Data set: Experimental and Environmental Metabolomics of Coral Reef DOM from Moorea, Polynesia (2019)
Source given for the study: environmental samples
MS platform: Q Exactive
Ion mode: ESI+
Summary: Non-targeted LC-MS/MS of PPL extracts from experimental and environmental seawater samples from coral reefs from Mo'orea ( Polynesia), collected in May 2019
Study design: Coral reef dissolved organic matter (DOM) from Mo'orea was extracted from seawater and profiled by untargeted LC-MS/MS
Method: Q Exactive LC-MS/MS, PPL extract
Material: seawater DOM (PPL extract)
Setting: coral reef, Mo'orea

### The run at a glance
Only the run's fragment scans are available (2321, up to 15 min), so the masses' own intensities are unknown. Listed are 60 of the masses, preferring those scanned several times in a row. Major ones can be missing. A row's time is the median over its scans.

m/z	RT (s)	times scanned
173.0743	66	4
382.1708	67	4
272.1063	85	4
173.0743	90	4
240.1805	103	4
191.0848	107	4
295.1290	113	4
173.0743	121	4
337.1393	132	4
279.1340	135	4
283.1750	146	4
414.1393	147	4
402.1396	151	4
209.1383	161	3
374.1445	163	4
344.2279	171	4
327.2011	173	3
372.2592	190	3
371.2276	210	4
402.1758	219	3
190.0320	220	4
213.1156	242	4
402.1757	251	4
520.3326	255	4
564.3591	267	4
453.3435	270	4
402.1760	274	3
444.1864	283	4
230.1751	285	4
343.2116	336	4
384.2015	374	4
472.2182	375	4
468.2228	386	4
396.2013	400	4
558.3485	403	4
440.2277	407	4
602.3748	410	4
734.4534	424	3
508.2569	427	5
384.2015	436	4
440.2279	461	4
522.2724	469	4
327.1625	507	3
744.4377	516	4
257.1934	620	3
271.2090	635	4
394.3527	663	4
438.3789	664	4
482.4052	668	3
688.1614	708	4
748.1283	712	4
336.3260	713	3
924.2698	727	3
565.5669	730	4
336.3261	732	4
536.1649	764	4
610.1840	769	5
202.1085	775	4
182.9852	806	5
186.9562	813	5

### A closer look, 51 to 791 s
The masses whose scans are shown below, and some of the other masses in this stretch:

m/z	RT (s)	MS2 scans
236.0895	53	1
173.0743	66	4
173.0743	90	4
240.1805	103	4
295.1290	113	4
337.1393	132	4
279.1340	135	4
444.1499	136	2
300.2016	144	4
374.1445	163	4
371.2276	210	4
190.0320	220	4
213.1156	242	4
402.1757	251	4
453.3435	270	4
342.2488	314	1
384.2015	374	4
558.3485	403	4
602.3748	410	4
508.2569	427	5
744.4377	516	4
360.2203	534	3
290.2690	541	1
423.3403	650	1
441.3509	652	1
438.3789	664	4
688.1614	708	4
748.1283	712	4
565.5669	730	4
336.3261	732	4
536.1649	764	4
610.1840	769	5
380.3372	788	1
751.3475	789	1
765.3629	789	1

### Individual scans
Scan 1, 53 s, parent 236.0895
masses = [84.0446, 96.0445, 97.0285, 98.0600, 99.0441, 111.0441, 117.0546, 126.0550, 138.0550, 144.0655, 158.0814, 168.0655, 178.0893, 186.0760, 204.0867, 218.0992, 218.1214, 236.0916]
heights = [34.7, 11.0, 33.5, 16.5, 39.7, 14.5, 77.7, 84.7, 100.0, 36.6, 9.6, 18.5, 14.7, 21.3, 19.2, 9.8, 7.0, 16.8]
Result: Best ion formula, uncertain: C12H14NO4+. (p = 0.79).
Peak formulas, by exact mass:
m/z 84.0446 C4H6NO+
m/z 96.0445 C5H6NO+
m/z 97.0285 C5H5O2+
m/z 98.0600 C5H8NO+
m/z 99.0441 C5H7O2+
m/z 111.0441 C6H7O2+
m/z 117.0546 C5H9O3+
m/z 126.0550 C6H8NO2+
m/z 138.0550 C7H8NO2+ loss of C5H6O2
m/z 144.0655 C6H10NO3+ loss of C6H4O
m/z 168.0655 C8H10NO3+ loss of C4H4O
m/z 186.0760 C8H12NO4+ loss of C4H2
m/z 236.0916 C12H14NO4+ (precursor)

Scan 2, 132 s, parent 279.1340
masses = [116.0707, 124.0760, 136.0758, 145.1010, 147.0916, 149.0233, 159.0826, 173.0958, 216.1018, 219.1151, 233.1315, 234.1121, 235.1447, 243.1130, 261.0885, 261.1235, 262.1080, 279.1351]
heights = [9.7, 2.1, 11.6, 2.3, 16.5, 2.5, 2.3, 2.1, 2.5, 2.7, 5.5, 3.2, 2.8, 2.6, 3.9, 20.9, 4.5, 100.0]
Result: Composition C14H19N2O4+; not identified further. (p = 0.99).
Peak formulas, by exact mass:
m/z 116.0707 C5H10NO2+
m/z 124.0760 C7H10NO+
m/z 136.0758 C8H10NO+
m/z 145.1010 C11H13+
m/z 147.0916 C9H11N2+
m/z 149.0233 C8H5O3+
m/z 173.0958 C12H13O+
m/z 216.1018 C13H14NO2+ loss of CH5NO2
m/z 234.1121 C13H16NO3+ loss of CH3NO
m/z 235.1447 C13H19N2O2+ loss of CO2
m/z 243.1130 C14H15N2O2+ loss of 2 H2O
m/z 261.1235 C14H17N2O3+ loss of H2O
m/z 262.1080 C14H16NO4+ loss of NH3
m/z 279.1351 C14H19N2O4+ (precursor)

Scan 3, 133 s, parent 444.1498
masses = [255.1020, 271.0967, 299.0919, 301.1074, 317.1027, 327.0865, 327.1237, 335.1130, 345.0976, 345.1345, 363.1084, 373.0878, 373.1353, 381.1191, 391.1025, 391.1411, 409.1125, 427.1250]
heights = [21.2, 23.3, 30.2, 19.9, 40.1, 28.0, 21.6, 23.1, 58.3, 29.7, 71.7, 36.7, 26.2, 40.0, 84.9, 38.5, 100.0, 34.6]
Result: Likely formula C19H22O11 ([M+NH4]+, ion C19H26NO11+). (p = 0.98).
Peak formulas, by exact mass:
m/z 255.1020 C16H15O3+
m/z 271.0967 C16H15O4+
m/z 299.0919 C17H15O5+
m/z 301.1074 C17H17O5+
m/z 317.1027 C17H17O6+
m/z 327.0865 C18H15O6+
m/z 335.1130 C17H19O7+
m/z 345.0976 C18H17O7+
m/z 363.1084 C18H19O8+
m/z 381.1191 C18H21O9+ loss of CH5NO2
m/z 391.1025 C19H19O9+ loss of 2 H2O + NH3
m/z 409.1125 C19H21O10+ loss of H2O + NH3

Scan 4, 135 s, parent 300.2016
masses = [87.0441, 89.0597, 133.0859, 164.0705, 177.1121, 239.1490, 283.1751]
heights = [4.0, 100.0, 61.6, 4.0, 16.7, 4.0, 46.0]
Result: C12H26O7, seen as [M+NH4]+; assigned to Hexaethylene glycol, OCCOCCOCCOCCOCCOCCO. (p = 0.95).
Peak formulas, by exact mass:
m/z 87.0441 C4H7O2+
m/z 89.0597 C4H9O2+ from *CCOCCO
m/z 133.0859 C6H13O3+ from *CCOCCOCCO
m/z 239.1490 C10H23O6+ from *OCCOCCOCCOCCOCCO
m/z 283.1751 C12H27O7+ loss of NH3
Chance of each structure for C12H26O7 [M+NH4]+:
Hexaethylene glycol, OCCOCCOCCOCCOCCOCCO 0.95
something else 0.05

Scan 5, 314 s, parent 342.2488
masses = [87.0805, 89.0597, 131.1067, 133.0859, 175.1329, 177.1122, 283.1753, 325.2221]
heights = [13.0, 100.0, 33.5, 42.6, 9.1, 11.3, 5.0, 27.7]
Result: [M+NH4]+ of C15H32O7; best candidate, uncertain: CCCOCCOCCOCCOCCOCCOCCO. (p = 0.64).
Peak formulas, by exact mass:
m/z 87.0805 C5H11O+
m/z 89.0597 C4H9O2+
m/z 131.1067 C7H15O2+
m/z 133.0859 C6H13O3+
m/z 175.1329 C9H19O3+
m/z 177.1122 C8H17O4+
m/z 283.1753 C12H27O7+ loss of C3H9N
m/z 325.2221 C15H33O7+ loss of NH3
Chance of each structure for C15H32O7 [M+NH4]+:
CCCOCCOCCOCCOCCOCCOCCO 0.64
something else 0.36

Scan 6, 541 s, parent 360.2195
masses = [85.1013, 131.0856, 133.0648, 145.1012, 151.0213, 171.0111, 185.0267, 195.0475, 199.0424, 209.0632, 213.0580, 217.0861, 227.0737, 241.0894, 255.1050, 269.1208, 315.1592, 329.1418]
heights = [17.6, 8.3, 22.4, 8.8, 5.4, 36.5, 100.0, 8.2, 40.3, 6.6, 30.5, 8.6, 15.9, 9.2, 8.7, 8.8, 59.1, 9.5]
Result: Best ion formula, uncertain: C18H34NO4S+. A better scan would help confirm this. (p = 0.70).
Peak formulas, by exact mass:
m/z 85.1013 C6H13+
m/z 131.0856 C10H11+
m/z 133.0648 C9H9O+
m/z 145.1012 C11H13+
m/z 151.0213 C8H7OS+
m/z 171.0111 C7H7O3S+
m/z 185.0267 C8H9O3S+
m/z 195.0475 C10H11O2S+

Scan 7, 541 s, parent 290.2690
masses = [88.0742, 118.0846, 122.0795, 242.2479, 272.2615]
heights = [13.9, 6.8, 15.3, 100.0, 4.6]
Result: Ranked ion formulas (unconfirmed): C16H36NO3+, score 0.13.

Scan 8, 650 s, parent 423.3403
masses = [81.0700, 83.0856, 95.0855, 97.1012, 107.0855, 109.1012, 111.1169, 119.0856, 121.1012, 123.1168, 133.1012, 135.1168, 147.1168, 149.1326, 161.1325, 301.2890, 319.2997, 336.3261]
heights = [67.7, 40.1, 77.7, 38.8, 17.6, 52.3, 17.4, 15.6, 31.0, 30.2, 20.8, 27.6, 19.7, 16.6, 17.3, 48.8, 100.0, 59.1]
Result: Ranked ion formulas (unconfirmed): C25H47N2OS+, score 0.56. If right, neutral C25H46N2OS, [M+H]+. If C25H47N2OS+: fragments: 336.3261 C22H42NO+, 319.2997 C22H39O+, 301.2890 C22H37+, 161.1325 C12H17+, 149.1326 C11H17+, 147.1168 C11H15+, 135.1168 C10H15+, 133.1012 C10H13+, 123.1168 C9H15+, 121.1012 C9H13+, 119.0856 C9H11+, 111.1169 C8H15+, 109.1012 C8H13+, 107.0855 C8H11+, 97.1012 C7H13+, 95.0855 C7H11+, 83.0856 C6H11+, 81.0700 C6H9+.

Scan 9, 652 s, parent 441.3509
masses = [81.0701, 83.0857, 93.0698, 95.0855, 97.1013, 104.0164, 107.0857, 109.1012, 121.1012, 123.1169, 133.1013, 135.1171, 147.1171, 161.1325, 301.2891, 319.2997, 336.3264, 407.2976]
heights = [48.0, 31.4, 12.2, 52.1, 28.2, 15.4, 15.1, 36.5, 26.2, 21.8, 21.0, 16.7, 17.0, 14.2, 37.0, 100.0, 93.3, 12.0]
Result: Ranked ion formulas (unconfirmed): C25H49N2O2S+, score 0.24. Low-mass fragments fit 161.1325 C12H17+, 147.1171 C11H15+, 135.1171 C10H15+, 133.1013 C10H13+, 123.1169 C9H15+, 121.1012 C9H13+, 109.1012 C8H13+, 107.0857 C8H11+, 97.1013 C7H13+, 95.0855 C7H11+, 93.0698 C7H9+, 83.0857 C6H11+, 81.0701 C6H9+.

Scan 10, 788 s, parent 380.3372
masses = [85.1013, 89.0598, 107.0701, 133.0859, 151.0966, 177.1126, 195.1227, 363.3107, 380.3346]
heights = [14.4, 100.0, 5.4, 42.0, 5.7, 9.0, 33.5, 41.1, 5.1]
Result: Likely 3,6,9,12-Tetraoxatetracosan-1-ol, CCCCCCCCCCCCOCCOCCOCCOCCO or a close isomer (C20H42O5, [M+NH4]+). (p = 0.83). Likely class: Organooxygen compounds.
Peak formulas, by exact mass:
m/z 85.1013 C6H13+
m/z 107.0701 C4H11O3+
m/z 151.0966 C6H15O4+
m/z 195.1227 C8H19O5+
m/z 363.3107 C20H43O5+ loss of NH3
m/z 380.3346 C20H46NO5+ (precursor)

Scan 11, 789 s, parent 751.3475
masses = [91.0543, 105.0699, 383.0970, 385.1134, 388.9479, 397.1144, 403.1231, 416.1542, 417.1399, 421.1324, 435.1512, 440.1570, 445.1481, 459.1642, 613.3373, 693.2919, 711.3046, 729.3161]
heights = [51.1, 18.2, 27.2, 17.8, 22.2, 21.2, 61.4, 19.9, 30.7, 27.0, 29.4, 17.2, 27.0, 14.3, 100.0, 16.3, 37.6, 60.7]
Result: Low-mass fragments fit 105.0699 C8H9+, 91.0543 C7H7+.

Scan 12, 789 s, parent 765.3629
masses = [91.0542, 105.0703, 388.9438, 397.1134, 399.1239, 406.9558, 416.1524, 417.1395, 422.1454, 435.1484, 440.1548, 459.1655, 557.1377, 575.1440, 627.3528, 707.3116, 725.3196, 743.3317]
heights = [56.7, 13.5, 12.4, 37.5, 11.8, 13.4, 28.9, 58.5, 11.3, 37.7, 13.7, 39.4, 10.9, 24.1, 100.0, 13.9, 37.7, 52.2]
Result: Low-mass fragments fit 105.0703 C8H9+, 91.0542 C7H7+.

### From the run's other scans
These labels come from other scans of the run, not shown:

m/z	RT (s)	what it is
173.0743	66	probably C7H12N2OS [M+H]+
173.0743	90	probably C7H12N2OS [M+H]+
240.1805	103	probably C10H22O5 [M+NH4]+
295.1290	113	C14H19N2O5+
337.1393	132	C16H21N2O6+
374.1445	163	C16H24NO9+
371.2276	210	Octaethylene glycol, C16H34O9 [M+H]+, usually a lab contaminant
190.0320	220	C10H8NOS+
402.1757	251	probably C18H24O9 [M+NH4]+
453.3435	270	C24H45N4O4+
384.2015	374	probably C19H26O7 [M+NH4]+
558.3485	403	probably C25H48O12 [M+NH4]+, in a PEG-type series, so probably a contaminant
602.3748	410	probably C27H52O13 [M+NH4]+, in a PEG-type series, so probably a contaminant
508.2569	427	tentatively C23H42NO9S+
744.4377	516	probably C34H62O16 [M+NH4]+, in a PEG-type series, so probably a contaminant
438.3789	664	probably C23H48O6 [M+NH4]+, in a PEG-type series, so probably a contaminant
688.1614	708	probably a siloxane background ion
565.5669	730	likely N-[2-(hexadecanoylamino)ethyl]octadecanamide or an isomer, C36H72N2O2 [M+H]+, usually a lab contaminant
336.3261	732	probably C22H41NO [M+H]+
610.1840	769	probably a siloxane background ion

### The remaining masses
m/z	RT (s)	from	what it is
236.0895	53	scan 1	tentatively C12H14NO4+
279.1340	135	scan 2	C14H19N2O4+
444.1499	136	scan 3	probably C19H22O11 [M+NH4]+
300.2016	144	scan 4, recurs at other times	Hexaethylene glycol, C12H26O7 [M+NH4]+, usually a lab contaminant (perhaps background, or a peak's tail)
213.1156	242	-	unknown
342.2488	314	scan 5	tentatively CCCOCCOCCOCCOCCOCCOCCO, C15H32O7 [M+NH4]+, usually a lab contaminant
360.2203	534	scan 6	tentatively C18H34NO4S+
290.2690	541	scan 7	unknown
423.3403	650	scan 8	unknown
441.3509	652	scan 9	unknown
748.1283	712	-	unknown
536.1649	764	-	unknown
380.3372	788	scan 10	likely 3,6,9,12-Tetraoxatetracosan-1-ol or an isomer, C20H42O5 [M+NH4]+, usually a lab contaminant
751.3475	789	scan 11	unknown
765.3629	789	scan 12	unknown